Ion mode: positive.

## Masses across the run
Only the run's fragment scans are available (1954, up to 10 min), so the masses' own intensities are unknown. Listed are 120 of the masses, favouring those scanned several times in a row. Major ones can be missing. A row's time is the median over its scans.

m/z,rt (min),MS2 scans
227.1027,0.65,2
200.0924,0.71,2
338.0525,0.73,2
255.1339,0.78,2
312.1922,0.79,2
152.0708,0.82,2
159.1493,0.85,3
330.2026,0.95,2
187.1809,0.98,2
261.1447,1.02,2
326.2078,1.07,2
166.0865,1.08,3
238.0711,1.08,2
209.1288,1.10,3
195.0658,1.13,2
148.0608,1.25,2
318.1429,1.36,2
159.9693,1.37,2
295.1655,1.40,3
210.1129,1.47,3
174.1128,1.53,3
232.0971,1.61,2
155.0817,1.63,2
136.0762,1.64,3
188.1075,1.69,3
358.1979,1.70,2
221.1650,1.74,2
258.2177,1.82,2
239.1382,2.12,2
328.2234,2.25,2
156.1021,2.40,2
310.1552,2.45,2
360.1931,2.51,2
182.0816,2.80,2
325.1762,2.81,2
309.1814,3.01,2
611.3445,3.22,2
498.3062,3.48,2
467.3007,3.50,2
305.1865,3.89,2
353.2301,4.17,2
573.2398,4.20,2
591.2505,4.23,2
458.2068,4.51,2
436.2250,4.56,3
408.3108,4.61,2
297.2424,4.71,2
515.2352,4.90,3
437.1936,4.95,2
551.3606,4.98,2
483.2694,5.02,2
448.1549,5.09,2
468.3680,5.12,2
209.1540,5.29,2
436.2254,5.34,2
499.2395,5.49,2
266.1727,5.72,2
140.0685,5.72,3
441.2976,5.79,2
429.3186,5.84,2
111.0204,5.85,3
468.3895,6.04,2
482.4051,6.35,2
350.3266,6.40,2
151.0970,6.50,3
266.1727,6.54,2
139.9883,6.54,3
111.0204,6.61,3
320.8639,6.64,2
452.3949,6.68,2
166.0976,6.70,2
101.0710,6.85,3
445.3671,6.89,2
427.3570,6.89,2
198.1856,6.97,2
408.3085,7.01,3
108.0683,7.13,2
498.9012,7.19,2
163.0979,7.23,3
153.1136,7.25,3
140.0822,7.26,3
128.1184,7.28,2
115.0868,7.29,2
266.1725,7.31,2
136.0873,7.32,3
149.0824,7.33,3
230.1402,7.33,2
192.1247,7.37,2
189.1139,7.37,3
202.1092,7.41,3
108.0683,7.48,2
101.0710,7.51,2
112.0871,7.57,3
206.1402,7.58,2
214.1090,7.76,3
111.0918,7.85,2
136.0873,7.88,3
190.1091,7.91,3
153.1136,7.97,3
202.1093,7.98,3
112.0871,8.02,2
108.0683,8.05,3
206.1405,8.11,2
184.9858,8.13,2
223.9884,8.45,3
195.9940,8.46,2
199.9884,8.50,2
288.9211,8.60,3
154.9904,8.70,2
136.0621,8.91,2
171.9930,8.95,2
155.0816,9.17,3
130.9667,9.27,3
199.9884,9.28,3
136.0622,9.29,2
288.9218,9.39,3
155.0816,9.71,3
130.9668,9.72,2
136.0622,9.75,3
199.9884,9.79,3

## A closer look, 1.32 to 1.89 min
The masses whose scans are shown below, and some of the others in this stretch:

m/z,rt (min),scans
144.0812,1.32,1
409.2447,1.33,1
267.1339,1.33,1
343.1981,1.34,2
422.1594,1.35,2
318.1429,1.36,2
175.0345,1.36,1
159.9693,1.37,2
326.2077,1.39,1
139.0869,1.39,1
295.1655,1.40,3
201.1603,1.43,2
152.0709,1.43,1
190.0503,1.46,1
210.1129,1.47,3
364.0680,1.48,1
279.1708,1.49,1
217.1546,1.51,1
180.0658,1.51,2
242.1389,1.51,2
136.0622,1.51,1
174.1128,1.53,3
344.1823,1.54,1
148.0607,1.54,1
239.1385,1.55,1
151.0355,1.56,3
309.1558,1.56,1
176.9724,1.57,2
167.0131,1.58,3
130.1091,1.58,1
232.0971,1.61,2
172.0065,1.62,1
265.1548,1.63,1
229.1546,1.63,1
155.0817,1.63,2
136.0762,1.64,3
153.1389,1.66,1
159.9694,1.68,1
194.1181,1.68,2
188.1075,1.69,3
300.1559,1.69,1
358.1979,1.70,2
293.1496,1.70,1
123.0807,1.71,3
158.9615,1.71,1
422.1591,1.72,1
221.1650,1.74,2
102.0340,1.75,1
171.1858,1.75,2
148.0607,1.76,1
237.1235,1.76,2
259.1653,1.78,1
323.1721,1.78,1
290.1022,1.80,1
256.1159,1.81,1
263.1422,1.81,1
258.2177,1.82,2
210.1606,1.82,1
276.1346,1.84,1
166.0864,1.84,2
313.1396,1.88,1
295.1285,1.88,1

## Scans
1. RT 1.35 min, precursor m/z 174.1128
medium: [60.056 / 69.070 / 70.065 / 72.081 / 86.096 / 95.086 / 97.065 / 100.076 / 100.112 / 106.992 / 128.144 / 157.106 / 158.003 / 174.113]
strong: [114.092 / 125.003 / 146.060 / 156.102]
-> Likely formula C8H15NO3 ([M+H]+, ion C8H16NO3+).
Peak formulas, by exact mass: 174.113 C8H16NO3+ precursor; 156.102 C8H14NO2+ (H2O lost); 114.092 C6H12NO+ (C2H4O2 lost); 100.112 C6H14N+ (C2H2O3 lost); 100.076 C5H10NO+ (C3H6O2 lost); 97.065 C6H9O+ (C2H7NO2 lost); 95.086 C7H11+ (CH5NO3 lost); 86.096 C5H12N+ (C3H4O3 lost); 72.081 C4H10N+ (C4H6O3 lost); 70.065 C4H8N+ (C4H8O3 lost); 69.070 C5H9+ (C3H7NO3 lost)

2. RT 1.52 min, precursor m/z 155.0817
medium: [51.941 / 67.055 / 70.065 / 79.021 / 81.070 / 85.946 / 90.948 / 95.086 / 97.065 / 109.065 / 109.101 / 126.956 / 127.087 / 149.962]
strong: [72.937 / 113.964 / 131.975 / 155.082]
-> Likely formula C7H10N2O2 ([M+H]+, ion C7H11N2O2+). Some main peaks are unassigned, so the spectrum may be mixed.

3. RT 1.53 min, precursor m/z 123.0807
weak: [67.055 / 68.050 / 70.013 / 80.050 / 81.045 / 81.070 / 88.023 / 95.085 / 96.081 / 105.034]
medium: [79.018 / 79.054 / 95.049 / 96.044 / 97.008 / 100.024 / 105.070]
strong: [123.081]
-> Likely formula C8H10O ([M+H]+, ion C8H11O+).

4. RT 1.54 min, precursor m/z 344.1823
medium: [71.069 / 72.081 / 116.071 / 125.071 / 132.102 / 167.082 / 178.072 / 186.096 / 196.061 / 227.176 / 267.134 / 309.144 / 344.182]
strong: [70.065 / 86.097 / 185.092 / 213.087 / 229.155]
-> Tentatively Asp-Pro-Ile, CCC(C)C(NC(=O)C1CCCN1C(=O)C(N)CC(=O)O)C(=O)O or a related isomer (C15H25N3O6, [M+H]+).
Candidates for C15H25N3O6 [M+H]+, with the chance of each: Asp-Pro-Ile, CCC(C)C(NC(=O)C1CCCN1C(=O)C(N)CC(=O)O)C(=O)O (24%); Asp-Pro-Leu, CC(C)CC(NC(=O)C1CCCN1C(=O)C(N)CC(=O)O)C(=O)O (16%); none of these (60%)
Peak formulas, by exact mass: 344.182 C15H26N3O6+ precursor; 309.144 C15H21N2O5+ (H2O + NH3 lost); 267.134 C13H19N2O4+ (C2H7NO2 lost); 229.155 C11H21N2O3+ (C4H5NO3 lost); 227.176 C12H23N2O2+ (C3H3NO4 lost); 213.087 C9H13N2O4+ (C6H13NO2 lost); 196.061 C9H10NO4+ (C6H16N2O2 lost); 185.092 C8H13N2O3+ (C7H13NO3 lost); 167.082 C8H11N2O2+ (C7H15NO4 lost); 132.102 C6H14NO2+; 125.071 C6H9N2O+; 116.071 C5H10NO2+; 86.097 C5H12N+; 72.081 C4H10N+; 70.065 C4H8N+

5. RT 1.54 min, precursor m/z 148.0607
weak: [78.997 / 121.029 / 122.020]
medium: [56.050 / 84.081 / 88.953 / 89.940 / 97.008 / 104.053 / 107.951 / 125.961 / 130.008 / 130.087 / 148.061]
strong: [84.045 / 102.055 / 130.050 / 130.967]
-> [M+H]+ of C5H9NO4, probably glutamic acid, NC(CCC(=O)O)C(=O)O. Likely class: Carboxylic acids and derivatives. A better scan would help confirm this.
Candidates for C5H9NO4 [M+H]+, with the chance of each: glutamic acid, NC(CCC(=O)O)C(=O)O (89%); none of these (11%)
Peak formulas, by exact mass: 148.061 C5H10NO4+ precursor; 130.050 C5H8NO3+ (H2O lost); 102.055 C4H8NO2+ (CH2O2 lost); 84.045 C4H6NO+ (CH2O2 + H2O lost); 56.050 C3H6N+ (C2H4O4 lost)

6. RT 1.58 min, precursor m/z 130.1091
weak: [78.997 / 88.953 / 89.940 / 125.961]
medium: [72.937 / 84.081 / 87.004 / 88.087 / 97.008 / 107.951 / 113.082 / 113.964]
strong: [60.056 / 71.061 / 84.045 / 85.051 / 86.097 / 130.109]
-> Likely formula C4H11N5 ([M+H]+, ion C4H12N5+). Likely class: Organonitrogen compounds.
Peak formulas, by exact mass: 130.109 C4H12N5+ precursor; 113.082 C4H9N4+ (NH3 lost); 88.087 C3H10N3+ (CH2N2 lost); 71.061 C3H7N2+ (CH5N3 lost)

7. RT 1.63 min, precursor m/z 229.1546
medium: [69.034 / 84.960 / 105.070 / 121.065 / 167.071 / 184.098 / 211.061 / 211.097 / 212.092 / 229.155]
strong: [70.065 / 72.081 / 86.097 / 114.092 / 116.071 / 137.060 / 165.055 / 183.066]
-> Likely formula C11H20N2O3 ([M+H]+, ion C11H21N2O3+). Likely class: Carboxylic acids and derivatives.
Candidates for C11H20N2O3 [M+H]+, with the chance of each: Leucylproline, CC(C)CC(N)C(=O)N1CCCC1C(=O)O (20%); none of these (80%)
Peak formulas, by exact mass: 229.155 C11H21N2O3+ precursor; 184.098 C9H14NO3+ (C2H7N lost); 137.060 C8H9O2+; 121.065 C8H9O+; 116.071 C5H10NO2+ (C6H11NO lost); 114.092 C6H12NO+ (C5H9NO2 lost); 105.070 C8H9+; 86.097 C5H12N+ (C6H9NO3 lost); 72.081 C4H10N+ (C7H11NO3 lost); 70.065 C4H8N+ (C7H13NO3 lost); 69.034 C4H5O+ (C7H16N2O2 lost)

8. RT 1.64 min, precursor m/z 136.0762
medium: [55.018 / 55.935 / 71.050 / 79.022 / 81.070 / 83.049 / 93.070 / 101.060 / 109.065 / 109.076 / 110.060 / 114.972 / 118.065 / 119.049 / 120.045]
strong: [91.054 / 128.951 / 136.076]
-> The ion is C8H10NO+.
Peak formulas, by exact mass: 136.076 C8H10NO+ precursor; 120.045 C7H6NO+ (CH4 lost); 119.049 C8H7O+ (NH3 lost); 118.065 C8H8N+ (H2O lost); 110.060 C6H8NO+ (C2H2 lost); 109.065 C7H9O+ (HCN lost); 93.070 C7H9+ (HNCO lost); 91.054 C7H7+ (CH3NO lost); 83.049 C5H7O+ (C3H3N lost); 81.070 C6H9+ (C2HNO lost); 71.050 C4H7O+ (C4H3N lost); 55.018 C3H3O+ (C5H7N lost)

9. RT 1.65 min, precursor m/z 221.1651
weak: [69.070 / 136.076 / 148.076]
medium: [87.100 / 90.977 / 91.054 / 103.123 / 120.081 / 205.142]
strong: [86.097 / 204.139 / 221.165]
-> Likely formula C13H20N2O ([M+H]+, ion C13H21N2O+). Likely class: Benzene and substituted derivatives.
Candidates for C13H20N2O [M+H]+, with the chance of each: N-(5-aminopentyl)-2-phenylacetamide, NCCCCCNC(=O)Cc1ccccc1 (in silico) (23%); none of these (77%)
Peak formulas, by exact mass: 221.165 C13H21N2O+ precursor; 204.139 C13H18NO+ (NH3 lost); 120.081 C8H10N+ (C5H11NO lost); 103.123 C5H15N2+ (C8H6O lost); 91.054 C7H7+ (C6H14N2O lost); 86.097 C5H12N+ (C8H9NO lost)

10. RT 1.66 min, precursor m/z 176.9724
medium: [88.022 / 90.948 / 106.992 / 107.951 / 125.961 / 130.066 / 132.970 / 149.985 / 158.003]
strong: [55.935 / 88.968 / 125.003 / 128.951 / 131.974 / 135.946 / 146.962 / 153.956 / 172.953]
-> Likely inorganic or metal-containing ion.

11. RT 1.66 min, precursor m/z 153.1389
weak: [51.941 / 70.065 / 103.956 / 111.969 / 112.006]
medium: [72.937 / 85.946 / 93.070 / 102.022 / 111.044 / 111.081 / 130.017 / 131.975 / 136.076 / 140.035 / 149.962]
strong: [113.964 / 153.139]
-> Tentative composition C9H17N2+. This ion alone may not settle the call. Some main peaks are unassigned, so the spectrum may be mixed.

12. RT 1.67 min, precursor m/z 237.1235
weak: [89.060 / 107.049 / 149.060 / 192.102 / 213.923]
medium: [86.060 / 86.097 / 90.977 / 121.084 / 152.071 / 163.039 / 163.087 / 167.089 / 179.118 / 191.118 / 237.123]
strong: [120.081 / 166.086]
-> The ion is C12H17N2O3+.
Candidates for C12H16N2O3 [M+H]+, with the chance of each: Ala-phe, CC(N)C(=O)NC(Cc1ccccc1)C(=O)O (29%); 2-(ethylcarbamoylamino)-3-phenylpropanoic acid, CCNC(=O)NC(Cc1ccccc1)C(=O)O (8%); beta-Ala-Phe, NCCC(=O)NC(Cc1ccccc1)C(=O)O (3%); none of these (60%)
Peak formulas, by exact mass: 237.123 C12H17N2O3+ precursor; 191.118 C11H15N2O+ (CH2O2 lost); 179.118 C10H15N2O+ (C2H2O2 lost); 166.086 C9H12NO2+ (C3H5NO lost); 163.087 C9H11N2O+ (C3H6O2 lost); 163.039 C9H7O3+ (C3H10N2 lost); 152.071 C8H10NO2+ (C4H7NO lost); 120.081 C8H10N+ (C4H7NO3 lost); 86.097 C5H12N+ (C7H5NO3 lost); 86.060 C4H8NO+ (C8H9NO2 lost)

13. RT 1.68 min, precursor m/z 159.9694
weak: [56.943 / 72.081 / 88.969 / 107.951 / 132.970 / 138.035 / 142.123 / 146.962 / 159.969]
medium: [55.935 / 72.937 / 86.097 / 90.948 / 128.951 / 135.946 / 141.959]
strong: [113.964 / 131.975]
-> Likely inorganic or metal-containing ion.

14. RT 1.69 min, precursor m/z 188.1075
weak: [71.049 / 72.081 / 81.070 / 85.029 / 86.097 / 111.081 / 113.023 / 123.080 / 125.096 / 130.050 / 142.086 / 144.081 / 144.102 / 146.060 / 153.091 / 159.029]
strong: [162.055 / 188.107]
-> Likely calcium adduct ion: CaC6H18N3O+.

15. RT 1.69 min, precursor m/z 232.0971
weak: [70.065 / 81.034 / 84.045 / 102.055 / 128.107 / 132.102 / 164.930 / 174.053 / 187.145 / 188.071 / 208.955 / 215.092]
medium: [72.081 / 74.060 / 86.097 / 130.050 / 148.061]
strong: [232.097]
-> The ion is C13H14NO3+.

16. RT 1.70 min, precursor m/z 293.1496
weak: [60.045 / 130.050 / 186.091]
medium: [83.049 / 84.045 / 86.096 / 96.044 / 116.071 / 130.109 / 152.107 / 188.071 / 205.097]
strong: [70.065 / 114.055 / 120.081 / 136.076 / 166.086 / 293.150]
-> Likely formula C15H20N2O4 ([M+H]+, ion C15H21N2O4+). A better scan would help confirm this.
Peak formulas, by exact mass: 293.150 C15H21N2O4+ precursor; 205.097 C11H13N2O2+ (C4H8O2 lost); 188.071 C11H10NO2+ (C4H11NO2 lost); 186.091 C12H12NO+ (C3H9NO3 lost); 166.086 C9H12NO2+ (C6H9NO2 lost); 152.107 C9H14NO+ (C6H7NO3 lost); 136.076 C8H10NO+ (C7H11NO3 lost); 130.050 C5H8NO3+ (C10H13NO lost); 120.081 C8H10N+ (C7H11NO4 lost); 116.071 C5H10NO2+ (C10H11NO2 lost); 114.055 C5H8NO2+ (C10H13NO2 lost); 96.044 C5H6NO+ (C10H15NO3 lost); 86.096 C5H12N+; 84.045 C4H6NO+; 83.049 C5H7O+; 70.065 C4H8N+; 60.045 C2H6NO+

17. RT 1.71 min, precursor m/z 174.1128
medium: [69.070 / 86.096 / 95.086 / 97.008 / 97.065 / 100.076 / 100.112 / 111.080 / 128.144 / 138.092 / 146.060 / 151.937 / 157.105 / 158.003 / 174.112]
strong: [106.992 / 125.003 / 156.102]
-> Likely formula C8H15NO3 ([M+H]+, ion C8H16NO3+).
Peak formulas, by exact mass: 174.112 C8H16NO3+ precursor; 156.102 C8H14NO2+ (H2O lost); 138.092 C8H12NO+ (2 H2O lost); 111.080 C7H11O+ (CH5NO2 lost); 100.112 C6H14N+ (C2H2O3 lost); 100.076 C5H10NO+ (C3H6O2 lost); 97.065 C6H9O+ (C2H7NO2 lost); 95.086 C7H11+ (CH5NO3 lost); 86.096 C5H12N+ (C3H4O3 lost); 69.070 C5H9+ (C3H7NO3 lost)

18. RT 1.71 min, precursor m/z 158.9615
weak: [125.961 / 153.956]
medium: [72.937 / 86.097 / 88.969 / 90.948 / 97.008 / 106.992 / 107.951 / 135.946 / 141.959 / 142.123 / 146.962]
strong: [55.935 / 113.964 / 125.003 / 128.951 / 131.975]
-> Likely salt cluster ion.

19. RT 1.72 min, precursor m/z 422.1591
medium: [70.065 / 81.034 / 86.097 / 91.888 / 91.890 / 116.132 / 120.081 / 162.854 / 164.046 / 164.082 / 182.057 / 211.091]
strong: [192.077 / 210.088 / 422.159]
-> [M+H]+ of C19H24ClN5O4; best candidate, uncertain: O=c1n(CCCN2CCN(c3ccc(O)c(Cl)c3)CC2)nc2n1C=CC(O)C2O. Likely class: Diazinanes.
Candidates for C19H24ClN5O4 [M+H]+, with the chance of each: O=c1n(CCCN2CCN(c3ccc(O)c(Cl)c3)CC2)nc2n1C=CC(O)C2O (62%); none of these (38%)
Peak formulas, by exact mass: 422.159 C19H25ClN5O4+ precursor; 210.088 C9H12N3O3+; 192.077 C9H10N3O2+; 182.057 C7H8N3O3+; 164.082 C8H10N3O+; 164.046 C7H6N3O2+; 120.081 C8H10N+; 86.097 C5H12N+; 81.034 C5H5O+; 70.065 C4H8N+

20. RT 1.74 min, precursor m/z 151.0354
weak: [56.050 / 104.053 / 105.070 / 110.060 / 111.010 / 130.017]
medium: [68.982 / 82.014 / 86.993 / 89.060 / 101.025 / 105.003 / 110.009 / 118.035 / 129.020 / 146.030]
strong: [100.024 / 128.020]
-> Likely magnesium adduct ion: MgC5H7N2O2+.

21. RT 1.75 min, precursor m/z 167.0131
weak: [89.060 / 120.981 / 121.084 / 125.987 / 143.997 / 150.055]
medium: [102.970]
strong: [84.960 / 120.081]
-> Likely calcium adduct ion: CaC5H7N2O2+.

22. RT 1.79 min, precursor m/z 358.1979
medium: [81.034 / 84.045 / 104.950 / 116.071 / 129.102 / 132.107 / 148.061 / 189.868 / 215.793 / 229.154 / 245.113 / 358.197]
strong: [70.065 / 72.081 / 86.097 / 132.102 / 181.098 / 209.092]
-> Likely formula C16H27N3O6 ([M+H]+, ion C16H28N3O6+).
Candidates for C16H27N3O6 [M+H]+, with the chance of each: Glu-Pro-Ile, CCC(C)C(NC(=O)C1CCCN1C(=O)C(N)CCC(=O)O)C(=O)O (15%); Glu-Pro-Leu, CC(C)CC(NC(=O)C1CCCN1C(=O)C(N)CCC(=O)O)C(=O)O (8%); Glu-Ile-Pro, CCC(C)C(NC(=O)C(N)CCC(=O)O)C(=O)N1CCCC1C(=O)O (6%); none of these (71%)
Peak formulas, by exact mass: 358.197 C16H28N3O6+ precursor; 245.113 C10H17N2O5+ (C6H11NO lost); 229.154 C11H21N2O3+ (C5H7NO3 lost); 209.092 C10H13N2O3+ (C6H15NO3 lost); 181.098 C9H13N2O2+ (C7H15NO4 lost); 148.061 C5H10NO4+; 132.102 C6H14NO2+; 129.102 C6H13N2O+; 116.071 C5H10NO2+; 86.097 C5H12N+; 84.045 C4H6NO+; 81.034 C5H5O+; 72.081 C4H10N+; 70.065 C4H8N+

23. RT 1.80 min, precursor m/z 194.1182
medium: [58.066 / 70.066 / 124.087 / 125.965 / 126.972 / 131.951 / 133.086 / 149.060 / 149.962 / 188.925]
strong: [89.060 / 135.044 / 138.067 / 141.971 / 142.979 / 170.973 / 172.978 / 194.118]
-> Tentative composition C11H16NO2+. This spectrum alone may not be enough to confirm it.

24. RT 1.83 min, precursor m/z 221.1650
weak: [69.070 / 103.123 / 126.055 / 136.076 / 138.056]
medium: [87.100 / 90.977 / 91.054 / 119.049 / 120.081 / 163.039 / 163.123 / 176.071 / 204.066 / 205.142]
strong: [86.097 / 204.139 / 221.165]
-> Likely formula C13H20N2O ([M+H]+, ion C13H21N2O+).
Candidates for C13H20N2O [M+H]+, with the chance of each: N-(5-aminopentyl)-2-phenylacetamide, NCCCCCNC(=O)Cc1ccccc1 (in silico) (23%); none of these (77%)
Peak formulas, by exact mass: 221.165 C13H21N2O+ precursor; 204.139 C13H18NO+ (NH3 lost); 163.123 C10H15N2+ (C3H6O lost); 136.076 C8H10NO+ (C5H11N lost); 120.081 C8H10N+ (C5H11NO lost); 119.049 C8H7O+ (C5H14N2 lost); 91.054 C7H7+ (C6H14N2O lost); 86.097 C5H12N+ (C8H9NO lost); 69.070 C5H9+ (C8H12N2O lost)

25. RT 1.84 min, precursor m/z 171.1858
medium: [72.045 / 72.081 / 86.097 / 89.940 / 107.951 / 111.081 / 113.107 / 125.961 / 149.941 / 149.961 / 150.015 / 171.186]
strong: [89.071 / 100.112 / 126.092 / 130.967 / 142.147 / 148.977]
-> Likely formula C10H22N2 ([M+H]+, ion C10H23N2+). Some main peaks are unassigned, so the spectrum may be mixed.

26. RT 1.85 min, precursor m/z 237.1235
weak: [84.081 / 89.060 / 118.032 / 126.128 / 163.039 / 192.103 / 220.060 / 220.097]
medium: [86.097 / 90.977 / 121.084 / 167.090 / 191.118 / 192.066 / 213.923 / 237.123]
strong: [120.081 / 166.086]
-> The ion is C12H17N2O3+. Likely class: Carboxylic acids and derivatives.
Candidates for C12H16N2O3 [M+H]+, with the chance of each: Ala-phe, CC(N)C(=O)NC(Cc1ccccc1)C(=O)O (29%); 2-(ethylcarbamoylamino)-3-phenylpropanoic acid, CCNC(=O)NC(Cc1ccccc1)C(=O)O (8%); beta-Ala-Phe, NCCC(=O)NC(Cc1ccccc1)C(=O)O (3%); none of these (60%)
Peak formulas, by exact mass: 237.123 C12H17N2O3+ precursor; 192.066 C10H10NO3+ (C2H7N lost); 191.118 C11H15N2O+ (CH2O2 lost); 166.086 C9H12NO2+ (C3H5NO lost); 120.081 C8H10N+ (C4H7NO3 lost); 86.097 C5H12N+ (C7H5NO3 lost)

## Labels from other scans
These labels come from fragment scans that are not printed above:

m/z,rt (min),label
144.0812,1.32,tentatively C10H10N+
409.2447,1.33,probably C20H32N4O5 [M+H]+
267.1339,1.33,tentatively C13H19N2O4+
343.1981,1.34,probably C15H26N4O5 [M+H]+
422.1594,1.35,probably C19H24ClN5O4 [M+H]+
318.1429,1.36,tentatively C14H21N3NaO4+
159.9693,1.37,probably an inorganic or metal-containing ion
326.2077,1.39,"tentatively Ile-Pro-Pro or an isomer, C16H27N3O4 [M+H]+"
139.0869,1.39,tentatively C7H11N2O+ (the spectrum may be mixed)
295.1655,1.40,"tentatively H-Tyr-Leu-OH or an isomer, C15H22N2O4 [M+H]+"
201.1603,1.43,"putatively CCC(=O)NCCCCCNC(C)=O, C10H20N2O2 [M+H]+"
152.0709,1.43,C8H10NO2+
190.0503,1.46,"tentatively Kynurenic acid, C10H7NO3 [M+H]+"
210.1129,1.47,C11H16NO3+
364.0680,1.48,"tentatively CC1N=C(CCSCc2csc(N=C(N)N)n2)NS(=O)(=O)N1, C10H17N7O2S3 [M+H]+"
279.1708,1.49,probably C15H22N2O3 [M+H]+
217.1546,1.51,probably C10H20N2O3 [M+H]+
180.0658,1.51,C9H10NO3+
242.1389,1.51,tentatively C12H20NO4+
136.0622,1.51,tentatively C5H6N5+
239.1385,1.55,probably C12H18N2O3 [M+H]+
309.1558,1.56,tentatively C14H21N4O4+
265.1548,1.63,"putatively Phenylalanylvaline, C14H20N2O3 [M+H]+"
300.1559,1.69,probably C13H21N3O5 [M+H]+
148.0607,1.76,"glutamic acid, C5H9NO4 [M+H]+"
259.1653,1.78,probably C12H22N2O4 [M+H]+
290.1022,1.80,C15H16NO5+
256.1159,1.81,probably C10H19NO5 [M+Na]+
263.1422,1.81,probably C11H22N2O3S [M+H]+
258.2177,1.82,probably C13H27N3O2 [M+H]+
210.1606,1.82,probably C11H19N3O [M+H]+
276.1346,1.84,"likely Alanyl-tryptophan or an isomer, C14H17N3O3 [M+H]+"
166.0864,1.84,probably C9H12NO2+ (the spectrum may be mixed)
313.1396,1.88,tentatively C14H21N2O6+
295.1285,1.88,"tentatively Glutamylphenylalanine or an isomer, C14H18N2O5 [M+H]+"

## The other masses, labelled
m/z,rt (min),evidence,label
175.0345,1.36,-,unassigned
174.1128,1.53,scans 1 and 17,probably C8H15NO3 [M+H]+
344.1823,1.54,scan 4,"tentatively Asp-Pro-Ile or an isomer, C15H25N3O6 [M+H]+"
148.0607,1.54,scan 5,"likely glutamic acid, C5H9NO4 [M+H]+"
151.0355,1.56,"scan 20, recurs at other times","probably a magnesium adduct ion (perhaps background, or a peak's tail)"
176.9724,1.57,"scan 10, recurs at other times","probably an inorganic or metal-containing ion (perhaps background, or a peak's tail)"
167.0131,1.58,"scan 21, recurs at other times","probably a calcium adduct ion (perhaps background, or a peak's tail)"
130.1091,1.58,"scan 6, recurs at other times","probably C4H11N5 [M+H]+ (perhaps background, or a peak's tail)"
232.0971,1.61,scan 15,probably C13H14NO3+
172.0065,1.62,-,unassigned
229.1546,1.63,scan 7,probably C11H20N2O3 [M+H]+
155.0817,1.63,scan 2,probably C7H10N2O2 [M+H]+ (the spectrum may be mixed)
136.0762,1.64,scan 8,C8H10NO+
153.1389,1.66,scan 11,tentatively C9H17N2+ (the spectrum may be mixed)
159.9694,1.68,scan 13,probably an inorganic or metal-containing ion
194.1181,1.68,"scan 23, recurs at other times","tentatively C11H16NO2+ (perhaps background, or a peak's tail)"
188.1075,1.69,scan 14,probably a calcium adduct ion
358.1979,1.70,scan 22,probably C16H27N3O6 [M+H]+
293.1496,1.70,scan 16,probably C15H20N2O4 [M+H]+
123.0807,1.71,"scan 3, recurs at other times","probably C8H10O [M+H]+ (perhaps background, or a peak's tail)"
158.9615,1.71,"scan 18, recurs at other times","probably a salt cluster ion (perhaps background, or a peak's tail)"
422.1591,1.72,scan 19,"tentatively O=c1n(CCCN2CCN(c3ccc(O)c(Cl)c3)CC2)nc2n1C=CC(O)C2O, C19H24ClN5O4 [M+H]+"
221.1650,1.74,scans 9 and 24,probably C13H20N2O [M+H]+
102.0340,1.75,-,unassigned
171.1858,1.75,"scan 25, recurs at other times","probably C10H22N2 [M+H]+ (the spectrum may be mixed) (perhaps background, or a peak's tail)"
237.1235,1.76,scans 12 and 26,C12H17N2O3+
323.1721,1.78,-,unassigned